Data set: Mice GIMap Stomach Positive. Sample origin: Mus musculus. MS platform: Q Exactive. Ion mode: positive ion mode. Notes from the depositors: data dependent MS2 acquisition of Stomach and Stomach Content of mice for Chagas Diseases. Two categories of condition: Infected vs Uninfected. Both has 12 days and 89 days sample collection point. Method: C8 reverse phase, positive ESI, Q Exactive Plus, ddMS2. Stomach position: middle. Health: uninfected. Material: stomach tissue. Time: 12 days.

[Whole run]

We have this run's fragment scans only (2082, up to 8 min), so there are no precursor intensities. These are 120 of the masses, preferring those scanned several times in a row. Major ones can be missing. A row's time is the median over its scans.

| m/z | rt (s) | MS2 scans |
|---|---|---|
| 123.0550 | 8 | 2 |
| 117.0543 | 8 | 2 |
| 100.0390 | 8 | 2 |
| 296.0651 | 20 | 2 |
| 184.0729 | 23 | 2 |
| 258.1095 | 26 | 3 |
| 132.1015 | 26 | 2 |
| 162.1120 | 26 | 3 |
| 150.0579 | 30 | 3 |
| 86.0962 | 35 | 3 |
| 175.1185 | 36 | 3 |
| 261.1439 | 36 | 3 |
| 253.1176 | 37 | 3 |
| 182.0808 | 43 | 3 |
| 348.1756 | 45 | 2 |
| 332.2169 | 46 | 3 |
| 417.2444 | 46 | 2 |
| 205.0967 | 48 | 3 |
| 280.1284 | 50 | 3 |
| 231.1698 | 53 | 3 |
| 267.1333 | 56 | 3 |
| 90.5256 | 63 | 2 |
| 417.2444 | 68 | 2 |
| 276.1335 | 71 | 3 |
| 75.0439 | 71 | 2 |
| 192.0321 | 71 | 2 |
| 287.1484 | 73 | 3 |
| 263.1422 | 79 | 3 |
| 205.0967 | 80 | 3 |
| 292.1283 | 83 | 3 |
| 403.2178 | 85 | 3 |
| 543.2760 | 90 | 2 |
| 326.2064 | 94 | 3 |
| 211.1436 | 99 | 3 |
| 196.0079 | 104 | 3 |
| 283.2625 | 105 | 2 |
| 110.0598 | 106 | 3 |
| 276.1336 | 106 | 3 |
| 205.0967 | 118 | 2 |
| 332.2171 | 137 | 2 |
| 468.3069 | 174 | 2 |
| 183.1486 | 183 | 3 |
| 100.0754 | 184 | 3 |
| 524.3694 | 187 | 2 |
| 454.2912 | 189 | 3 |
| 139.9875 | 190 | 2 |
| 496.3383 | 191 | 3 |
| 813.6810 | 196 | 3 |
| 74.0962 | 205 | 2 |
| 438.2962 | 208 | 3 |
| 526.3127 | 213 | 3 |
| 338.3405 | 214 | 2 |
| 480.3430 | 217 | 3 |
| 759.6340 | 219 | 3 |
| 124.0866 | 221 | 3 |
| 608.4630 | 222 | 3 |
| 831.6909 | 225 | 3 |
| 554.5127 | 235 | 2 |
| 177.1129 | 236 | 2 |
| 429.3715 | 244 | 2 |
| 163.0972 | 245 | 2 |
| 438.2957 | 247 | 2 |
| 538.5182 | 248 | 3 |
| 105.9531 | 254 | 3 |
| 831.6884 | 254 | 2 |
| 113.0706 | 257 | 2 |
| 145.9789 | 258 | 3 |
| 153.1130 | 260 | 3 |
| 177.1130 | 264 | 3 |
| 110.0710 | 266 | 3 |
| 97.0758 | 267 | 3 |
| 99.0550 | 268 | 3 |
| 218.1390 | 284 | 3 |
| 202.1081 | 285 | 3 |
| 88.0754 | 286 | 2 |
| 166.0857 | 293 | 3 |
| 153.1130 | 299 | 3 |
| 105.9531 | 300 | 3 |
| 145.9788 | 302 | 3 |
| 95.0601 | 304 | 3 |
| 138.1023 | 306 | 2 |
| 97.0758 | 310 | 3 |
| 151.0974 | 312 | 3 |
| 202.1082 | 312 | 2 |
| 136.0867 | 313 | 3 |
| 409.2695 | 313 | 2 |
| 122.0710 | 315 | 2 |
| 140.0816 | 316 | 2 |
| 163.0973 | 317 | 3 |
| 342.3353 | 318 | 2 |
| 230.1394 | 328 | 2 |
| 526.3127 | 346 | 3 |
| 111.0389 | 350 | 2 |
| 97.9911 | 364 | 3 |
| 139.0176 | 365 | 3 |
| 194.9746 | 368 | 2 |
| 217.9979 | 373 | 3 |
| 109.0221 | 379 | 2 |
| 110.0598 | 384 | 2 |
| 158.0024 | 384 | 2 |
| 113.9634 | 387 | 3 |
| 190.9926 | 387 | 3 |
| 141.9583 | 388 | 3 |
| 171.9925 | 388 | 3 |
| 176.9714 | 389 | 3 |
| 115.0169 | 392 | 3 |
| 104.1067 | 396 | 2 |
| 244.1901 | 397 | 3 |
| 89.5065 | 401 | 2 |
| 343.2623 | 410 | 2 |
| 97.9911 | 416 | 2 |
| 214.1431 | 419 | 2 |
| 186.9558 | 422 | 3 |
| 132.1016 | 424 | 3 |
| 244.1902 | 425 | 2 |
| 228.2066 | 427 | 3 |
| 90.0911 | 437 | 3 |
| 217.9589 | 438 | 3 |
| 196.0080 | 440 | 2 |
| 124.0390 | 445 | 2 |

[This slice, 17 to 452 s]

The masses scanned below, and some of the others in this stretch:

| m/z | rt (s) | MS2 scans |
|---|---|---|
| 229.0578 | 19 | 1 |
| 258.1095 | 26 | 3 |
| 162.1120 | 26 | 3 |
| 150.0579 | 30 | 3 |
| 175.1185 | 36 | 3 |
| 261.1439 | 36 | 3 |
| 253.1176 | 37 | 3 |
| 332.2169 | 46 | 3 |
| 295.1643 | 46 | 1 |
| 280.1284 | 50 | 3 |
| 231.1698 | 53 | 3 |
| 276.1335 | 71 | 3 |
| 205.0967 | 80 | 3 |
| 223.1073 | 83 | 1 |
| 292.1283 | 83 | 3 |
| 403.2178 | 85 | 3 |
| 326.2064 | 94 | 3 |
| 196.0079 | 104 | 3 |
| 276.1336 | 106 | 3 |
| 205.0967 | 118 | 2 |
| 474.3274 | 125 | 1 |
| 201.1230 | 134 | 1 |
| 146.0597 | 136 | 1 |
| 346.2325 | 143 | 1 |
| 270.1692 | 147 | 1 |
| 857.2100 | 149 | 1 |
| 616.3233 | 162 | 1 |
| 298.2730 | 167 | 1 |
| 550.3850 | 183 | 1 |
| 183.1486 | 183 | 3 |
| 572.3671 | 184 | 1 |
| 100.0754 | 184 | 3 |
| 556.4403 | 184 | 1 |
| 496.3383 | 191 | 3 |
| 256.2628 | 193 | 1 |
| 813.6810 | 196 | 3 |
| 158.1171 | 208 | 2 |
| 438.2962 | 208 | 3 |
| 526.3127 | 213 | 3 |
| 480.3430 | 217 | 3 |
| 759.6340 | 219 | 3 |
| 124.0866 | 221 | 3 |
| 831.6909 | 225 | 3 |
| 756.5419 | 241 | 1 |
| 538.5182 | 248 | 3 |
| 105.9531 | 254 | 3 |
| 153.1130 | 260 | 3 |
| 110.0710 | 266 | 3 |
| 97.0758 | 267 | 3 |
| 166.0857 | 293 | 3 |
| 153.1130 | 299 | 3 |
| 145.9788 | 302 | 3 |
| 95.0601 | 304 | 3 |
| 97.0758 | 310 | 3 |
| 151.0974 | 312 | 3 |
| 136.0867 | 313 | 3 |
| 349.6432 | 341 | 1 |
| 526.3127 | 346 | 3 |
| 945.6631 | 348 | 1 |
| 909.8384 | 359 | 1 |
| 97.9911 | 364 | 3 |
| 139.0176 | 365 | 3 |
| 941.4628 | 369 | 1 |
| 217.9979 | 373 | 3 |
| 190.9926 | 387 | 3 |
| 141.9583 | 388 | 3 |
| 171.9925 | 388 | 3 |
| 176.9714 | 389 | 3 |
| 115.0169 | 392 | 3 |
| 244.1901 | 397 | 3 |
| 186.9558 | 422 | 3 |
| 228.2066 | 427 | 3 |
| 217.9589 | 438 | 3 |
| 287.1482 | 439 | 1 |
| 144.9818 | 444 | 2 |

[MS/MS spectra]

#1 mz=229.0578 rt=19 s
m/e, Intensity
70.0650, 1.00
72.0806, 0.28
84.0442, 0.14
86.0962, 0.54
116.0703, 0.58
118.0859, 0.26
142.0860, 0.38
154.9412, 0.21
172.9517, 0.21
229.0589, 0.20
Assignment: Ion formula probably C7H14KN2O4+. This ion alone may not settle the call.

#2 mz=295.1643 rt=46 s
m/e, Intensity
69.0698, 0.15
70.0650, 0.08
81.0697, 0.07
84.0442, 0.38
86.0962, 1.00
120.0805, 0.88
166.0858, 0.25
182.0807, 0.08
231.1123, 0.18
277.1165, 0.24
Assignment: Assigned product ions: 231.1123 C13H15N2O2+, 166.0858 C9H12NO2+, 120.0805 C8H10N+, 86.0962 C5H12N+, 84.0442 C4H6NO+, 69.0698 C5H9+. Ion C15H23N2O4+, likely [M+H]+ of C15H22N2O4; structure open. Class: Carboxylic acids and derivatives.

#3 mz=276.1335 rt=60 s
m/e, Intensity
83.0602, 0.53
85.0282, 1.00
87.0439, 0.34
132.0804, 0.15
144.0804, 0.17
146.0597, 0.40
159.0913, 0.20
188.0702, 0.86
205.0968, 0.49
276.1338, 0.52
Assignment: Peaks explained: 205.0968 C11H13N2O2+, 188.0702 C11H10NO2+, 146.0597 C9H8NO+, 87.0439 C4H7O2+, 85.0282 C4H5O2+, 83.0602 C4H7N2+. Composition C14H18N3O3+; not identified further. Class: Carboxylic acids and derivatives.

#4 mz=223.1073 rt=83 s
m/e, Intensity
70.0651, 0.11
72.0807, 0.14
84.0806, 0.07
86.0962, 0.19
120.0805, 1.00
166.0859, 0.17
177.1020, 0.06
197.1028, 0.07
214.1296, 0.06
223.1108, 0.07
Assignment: Composition C11H15N2O3+; not identified further. Class: Carboxylic acids and derivatives.

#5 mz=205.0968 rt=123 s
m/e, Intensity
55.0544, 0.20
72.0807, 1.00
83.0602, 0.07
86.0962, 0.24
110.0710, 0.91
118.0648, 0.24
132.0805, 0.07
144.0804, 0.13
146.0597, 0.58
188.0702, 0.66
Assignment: Precursor loses NH3 to 188.0702. Composition C11H13N2O2+; not identified further.

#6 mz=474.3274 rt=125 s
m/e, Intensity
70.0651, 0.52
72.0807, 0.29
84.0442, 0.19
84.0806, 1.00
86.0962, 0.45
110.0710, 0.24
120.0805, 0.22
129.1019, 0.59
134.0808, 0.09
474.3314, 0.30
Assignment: Ion C22H44N5O6+, likely [M+H]+ of C22H43N5O6; structure open.

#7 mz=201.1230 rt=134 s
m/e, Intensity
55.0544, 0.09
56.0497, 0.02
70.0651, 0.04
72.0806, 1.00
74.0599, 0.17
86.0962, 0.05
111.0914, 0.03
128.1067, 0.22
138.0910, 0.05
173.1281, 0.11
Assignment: Fragment formulas: 173.1281 C8H17N2O2+, 138.0910 C8H12NO+, 128.1067 C7H14NO+, 74.0599 C3H8NO+, 72.0806 C4H10N+, 55.0544 C4H7+. Composition C9H17N2O3+; not identified further. Class: Carboxylic acids and derivatives.

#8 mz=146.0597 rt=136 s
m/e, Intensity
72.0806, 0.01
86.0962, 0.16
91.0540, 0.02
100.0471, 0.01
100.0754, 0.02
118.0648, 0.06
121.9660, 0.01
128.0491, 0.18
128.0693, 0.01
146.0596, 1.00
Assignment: Fragments: 128.0491 C9H6N+, 118.0648 C8H8N+, 91.0540 C7H7+. Composition C9H8NO+; not identified further. Class: Indoles and derivatives.

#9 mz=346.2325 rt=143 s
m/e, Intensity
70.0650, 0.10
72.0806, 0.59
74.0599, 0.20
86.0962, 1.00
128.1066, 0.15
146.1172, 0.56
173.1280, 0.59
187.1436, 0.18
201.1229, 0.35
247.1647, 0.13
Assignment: Ion C16H32N3O5+, likely [M+H]+ of C16H31N3O5; structure open. Class: Polypeptides.

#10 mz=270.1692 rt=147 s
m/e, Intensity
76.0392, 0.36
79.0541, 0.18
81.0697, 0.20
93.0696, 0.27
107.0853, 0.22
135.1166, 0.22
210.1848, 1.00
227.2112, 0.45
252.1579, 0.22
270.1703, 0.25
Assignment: Composition C14H24NO4+; not identified further. Class: Carboxylic acids and derivatives.
Candidates for C14H23NO4 [M+H]+, with the chance of each:
0.12 CCCCCC1C(=O)CCC1CC(=O)NCC(=O)O (in silico)
0.88 none of these

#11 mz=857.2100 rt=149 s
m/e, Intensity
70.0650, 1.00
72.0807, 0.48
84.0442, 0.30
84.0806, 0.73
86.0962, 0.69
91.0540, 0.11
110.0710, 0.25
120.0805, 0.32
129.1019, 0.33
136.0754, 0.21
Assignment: By mass alone: 129.1019 C6H13N2O+, 86.0962 C5H12N+, 84.0806 C5H10N+, 72.0807 C4H10N+, 70.0650 C4H8N+. Possible markers: 86.0962 (leucine or isoleucine immonium), 84.0806 (lysine or pipecolate immonium), 70.0650 (proline immonium). No formula scored well. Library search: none.

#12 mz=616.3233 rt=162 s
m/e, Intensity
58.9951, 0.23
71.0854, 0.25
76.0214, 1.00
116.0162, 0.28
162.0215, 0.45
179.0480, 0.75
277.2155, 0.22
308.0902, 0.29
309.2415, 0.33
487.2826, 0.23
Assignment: Precursor loses C5H7NO3 to 487.2826. Ion formula probably C29H50N3O9S+. Class: Carboxylic acids and derivatives.
Candidates for C29H49N3O9S [M+H]+, with the chance of each:
0.09 CCCCCC(=O)CC(C=CCCCCCCCC(=O)OC)SCC(NC(=O)CCC(N)C(=O)O)C(=O)NCC(=O)O (in silico)
0.05 CCCCCC=CC(CC(=O)CCCCCCCC(=O)OC)SCC(NC(=O)CCC(N)C(=O)O)C(=O)NCC(=O)O (in silico)
0.86 none of these

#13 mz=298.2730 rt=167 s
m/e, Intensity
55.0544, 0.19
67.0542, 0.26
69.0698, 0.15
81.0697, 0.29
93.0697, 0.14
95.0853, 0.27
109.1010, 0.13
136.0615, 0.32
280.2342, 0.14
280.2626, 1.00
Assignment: Precursor loses H2O to 280.2626. Ion C18H36NO2+, likely [M+H]+ of C18H35NO2; structure open.

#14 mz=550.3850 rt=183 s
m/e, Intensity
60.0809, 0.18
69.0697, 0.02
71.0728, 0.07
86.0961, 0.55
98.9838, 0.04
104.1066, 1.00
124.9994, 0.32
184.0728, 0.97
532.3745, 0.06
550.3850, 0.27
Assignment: lysophosphatidylcholine; LPC 20:1; C28H56NO7P; [M+H]+. Double-bond position and branching are not determined.

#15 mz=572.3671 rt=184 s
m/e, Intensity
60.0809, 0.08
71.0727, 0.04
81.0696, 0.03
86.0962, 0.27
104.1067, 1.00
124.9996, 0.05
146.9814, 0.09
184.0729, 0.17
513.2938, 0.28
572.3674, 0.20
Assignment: Elutes with scan 14, and the two masses fit one molecule, C28H56NO7P, as [M+H]+ there and [M+Na]+ here. The ion is then C28H56NNaO7P+.

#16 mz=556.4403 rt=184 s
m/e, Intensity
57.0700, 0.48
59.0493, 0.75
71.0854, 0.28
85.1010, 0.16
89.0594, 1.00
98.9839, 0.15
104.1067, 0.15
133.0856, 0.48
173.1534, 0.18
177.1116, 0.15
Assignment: Fragments: 173.1534 C10H21O2+, 133.0856 C6H13O3+, 89.0594 C4H9O2+, 71.0854 C5H11+, 59.0493 C3H7O+, 57.0700 C4H9+. Tentatively Octaethylene glycol monododecyl ether, CCCCCCCCCCCCOCCOCCOCCOCCOCCOCCOCCOCCO or a related isomer (C28H58O9, [M+NH4]+). Class: Organooxygen compounds.

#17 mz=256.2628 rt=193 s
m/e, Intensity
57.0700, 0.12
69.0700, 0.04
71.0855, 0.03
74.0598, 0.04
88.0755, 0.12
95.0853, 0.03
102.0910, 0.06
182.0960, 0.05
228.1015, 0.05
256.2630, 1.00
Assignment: Assigned product ions: 102.0910 C5H12NO+, 88.0755 C4H10NO+, 57.0700 C4H9+. Composition C16H34NO+; not identified further.

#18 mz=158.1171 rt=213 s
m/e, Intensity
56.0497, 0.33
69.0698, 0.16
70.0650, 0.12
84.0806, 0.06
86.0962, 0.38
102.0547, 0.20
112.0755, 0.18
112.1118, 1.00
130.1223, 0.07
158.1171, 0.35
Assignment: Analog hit: 2-methyl-2-(piperidin-1-yl)propanoic acid | CC(C)(C(=O)O)N1CCCCC1 | [M+H]+ | delta -14.0157 | -CH2. (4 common, 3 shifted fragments) Likely C8H15NO2, observed as [M+H]+. The link is tentative.

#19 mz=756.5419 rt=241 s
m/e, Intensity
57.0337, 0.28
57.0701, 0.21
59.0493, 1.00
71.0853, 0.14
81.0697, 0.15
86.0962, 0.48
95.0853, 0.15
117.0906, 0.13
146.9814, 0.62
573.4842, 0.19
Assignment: By mass alone: 95.0853 C7H11+, 86.0962 C5H12N+, 59.0493 C3H7O+, 57.0701 C4H9+, 57.0337 C3H5O+. No formula scored well. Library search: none.

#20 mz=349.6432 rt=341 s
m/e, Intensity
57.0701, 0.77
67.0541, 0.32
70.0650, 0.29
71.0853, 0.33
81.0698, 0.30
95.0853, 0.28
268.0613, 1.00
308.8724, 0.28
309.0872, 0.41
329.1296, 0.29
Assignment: By mass alone: 81.0698 C6H9+, 71.0853 C5H11+, 70.0650 C4H8N+, 67.0541 C5H7+, 57.0701 C4H9+. Possible markers: 70.0650 (proline immonium). No formula scored well. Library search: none.

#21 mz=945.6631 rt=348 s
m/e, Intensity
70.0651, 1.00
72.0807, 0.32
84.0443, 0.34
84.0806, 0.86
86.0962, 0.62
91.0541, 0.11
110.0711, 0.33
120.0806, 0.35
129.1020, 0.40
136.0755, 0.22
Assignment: By mass alone: 129.1020 C6H13N2O+, 120.0806 C8H10N+, 86.0962 C5H12N+, 84.0806 C5H10N+, 70.0651 C4H8N+. Possible markers: 120.0806 (phenylalanine immonium), 84.0806 (lysine or pipecolate immonium), 70.0651 (proline immonium). No formula scored well. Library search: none.

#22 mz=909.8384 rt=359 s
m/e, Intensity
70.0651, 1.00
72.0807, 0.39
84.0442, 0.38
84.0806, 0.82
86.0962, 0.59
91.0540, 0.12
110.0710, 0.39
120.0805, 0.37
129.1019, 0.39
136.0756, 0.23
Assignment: By mass alone: 129.1019 C6H13N2O+, 86.0962 C5H12N+, 84.0806 C5H10N+, 72.0807 C4H10N+, 70.0651 C4H8N+. Possible markers: 86.0962 (leucine or isoleucine immonium), 84.0806 (lysine or pipecolate immonium), 70.0651 (proline immonium). No formula scored well. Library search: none.

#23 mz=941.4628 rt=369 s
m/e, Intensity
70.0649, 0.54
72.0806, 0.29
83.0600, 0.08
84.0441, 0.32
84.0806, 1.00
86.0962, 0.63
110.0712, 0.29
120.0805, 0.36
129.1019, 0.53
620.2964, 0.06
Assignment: By mass alone: 129.1019 C6H13N2O+, 120.0805 C8H10N+, 86.0962 C5H12N+, 84.0806 C5H10N+, 70.0649 C4H8N+. Possible markers: 120.0805 (phenylalanine immonium), 86.0962 (leucine or isoleucine immonium), 84.0806 (lysine or pipecolate immonium). No formula scored well. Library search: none.

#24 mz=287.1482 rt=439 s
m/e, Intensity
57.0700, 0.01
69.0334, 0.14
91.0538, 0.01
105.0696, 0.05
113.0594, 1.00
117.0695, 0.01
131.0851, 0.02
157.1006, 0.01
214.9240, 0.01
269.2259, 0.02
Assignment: Ion C14H23O6+, likely [M+H]+ of C14H22O6; structure open.
Candidates for C14H22O6 [M+H]+, with the chance of each:
0.37 C=C(C)C(=O)OCCOCCOCCOC(=O)C(=C)C
0.07 C=C(C)C(=O)OC(C)OCCOC(C)OC(=O)C(=C)C
0.56 none of these

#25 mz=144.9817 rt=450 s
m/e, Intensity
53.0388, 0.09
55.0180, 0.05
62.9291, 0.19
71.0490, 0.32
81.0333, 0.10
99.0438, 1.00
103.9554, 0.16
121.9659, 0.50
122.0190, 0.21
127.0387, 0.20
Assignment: No formula scored well. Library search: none.

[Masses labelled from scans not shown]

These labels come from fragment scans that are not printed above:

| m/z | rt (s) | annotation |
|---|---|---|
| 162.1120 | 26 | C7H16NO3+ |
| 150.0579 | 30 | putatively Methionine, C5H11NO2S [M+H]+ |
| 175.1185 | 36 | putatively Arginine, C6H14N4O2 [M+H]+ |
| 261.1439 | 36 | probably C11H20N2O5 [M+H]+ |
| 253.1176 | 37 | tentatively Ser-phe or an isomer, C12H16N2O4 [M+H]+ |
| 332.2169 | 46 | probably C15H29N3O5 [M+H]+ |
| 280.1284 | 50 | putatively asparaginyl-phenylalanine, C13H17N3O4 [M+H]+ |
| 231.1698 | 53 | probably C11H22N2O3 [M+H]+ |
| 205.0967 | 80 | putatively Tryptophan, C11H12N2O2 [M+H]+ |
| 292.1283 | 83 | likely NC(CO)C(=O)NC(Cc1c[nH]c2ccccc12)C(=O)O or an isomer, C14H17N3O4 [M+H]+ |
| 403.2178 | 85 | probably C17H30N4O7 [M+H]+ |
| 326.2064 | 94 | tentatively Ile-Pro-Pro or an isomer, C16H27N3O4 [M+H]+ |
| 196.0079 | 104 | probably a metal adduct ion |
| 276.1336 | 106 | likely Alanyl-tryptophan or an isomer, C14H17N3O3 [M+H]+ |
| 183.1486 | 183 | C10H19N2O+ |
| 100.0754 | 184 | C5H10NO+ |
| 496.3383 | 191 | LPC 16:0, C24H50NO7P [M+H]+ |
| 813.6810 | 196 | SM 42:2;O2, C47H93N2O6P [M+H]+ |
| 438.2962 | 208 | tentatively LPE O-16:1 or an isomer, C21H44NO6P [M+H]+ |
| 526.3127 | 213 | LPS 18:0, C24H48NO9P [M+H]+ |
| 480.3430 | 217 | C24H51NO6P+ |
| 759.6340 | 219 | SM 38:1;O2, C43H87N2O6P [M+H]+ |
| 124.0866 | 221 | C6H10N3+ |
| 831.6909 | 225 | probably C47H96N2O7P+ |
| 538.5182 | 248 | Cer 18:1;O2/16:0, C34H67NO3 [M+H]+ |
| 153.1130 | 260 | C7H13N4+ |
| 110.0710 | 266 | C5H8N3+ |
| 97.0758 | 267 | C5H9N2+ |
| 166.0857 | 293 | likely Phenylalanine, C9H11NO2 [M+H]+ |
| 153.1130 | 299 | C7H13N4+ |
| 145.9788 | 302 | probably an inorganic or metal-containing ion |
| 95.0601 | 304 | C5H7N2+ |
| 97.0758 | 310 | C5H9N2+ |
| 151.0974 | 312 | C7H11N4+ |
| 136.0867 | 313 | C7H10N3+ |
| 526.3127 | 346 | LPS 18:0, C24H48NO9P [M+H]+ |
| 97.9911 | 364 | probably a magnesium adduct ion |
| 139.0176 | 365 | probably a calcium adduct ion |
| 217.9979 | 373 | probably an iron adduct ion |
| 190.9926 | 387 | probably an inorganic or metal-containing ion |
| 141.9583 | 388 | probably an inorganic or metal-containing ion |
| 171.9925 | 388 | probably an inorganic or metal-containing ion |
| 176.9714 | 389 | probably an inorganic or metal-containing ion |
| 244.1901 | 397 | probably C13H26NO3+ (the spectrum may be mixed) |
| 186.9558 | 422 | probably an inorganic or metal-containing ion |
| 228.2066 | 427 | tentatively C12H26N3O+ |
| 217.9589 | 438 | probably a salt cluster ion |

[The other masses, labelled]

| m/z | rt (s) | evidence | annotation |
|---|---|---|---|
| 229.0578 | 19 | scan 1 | tentatively C7H14KN2O4+ |
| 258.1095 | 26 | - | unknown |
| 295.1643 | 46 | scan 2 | probably C15H22N2O4 [M+H]+ |
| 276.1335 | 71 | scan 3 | C14H18N3O3+ |
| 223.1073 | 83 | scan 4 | C11H15N2O3+ |
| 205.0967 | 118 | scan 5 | probably C11H13N2O2+ |
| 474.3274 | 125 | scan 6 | probably C22H43N5O6 [M+H]+ |
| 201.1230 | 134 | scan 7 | C9H17N2O3+ |
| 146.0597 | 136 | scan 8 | C9H8NO+ |
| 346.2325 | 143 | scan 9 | probably C16H31N3O5 [M+H]+ |
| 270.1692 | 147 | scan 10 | C14H24NO4+ |
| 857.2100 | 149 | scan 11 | unknown |
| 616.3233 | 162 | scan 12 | tentatively C29H50N3O9S+ |
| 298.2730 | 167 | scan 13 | probably C18H35NO2 [M+H]+ |
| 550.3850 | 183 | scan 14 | LPC 20:1, C28H56NO7P [M+H]+ |
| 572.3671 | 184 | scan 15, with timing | probably [M+Na]+ of the molecule that gives 550.3850 (LPC 20:1) |
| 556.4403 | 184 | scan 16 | tentatively Octaethylene glycol monododecyl ether or an isomer, C28H58O9 [M+NH4]+, usually a lab contaminant |
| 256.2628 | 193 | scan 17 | C16H34NO+ |
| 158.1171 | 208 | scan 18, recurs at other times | probably C8H15NO2 [M+H]+ (perhaps background, or a peak's tail) |
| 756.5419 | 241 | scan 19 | unknown |
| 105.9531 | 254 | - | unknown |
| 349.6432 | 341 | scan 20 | unknown |
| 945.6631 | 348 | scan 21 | unknown |
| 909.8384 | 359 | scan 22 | unknown |
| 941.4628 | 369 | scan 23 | unknown |
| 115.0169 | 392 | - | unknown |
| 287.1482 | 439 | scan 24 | probably C14H22O6 [M+H]+ |
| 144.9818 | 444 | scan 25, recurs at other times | unknown (perhaps background, or a peak's tail) |

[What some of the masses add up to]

- At 183 s, 2 masses probably come from one molecule, LPC 20:1 (C28H56NO7P): 550.3850 [M+H]+ and 572.3671 [M+Na]+.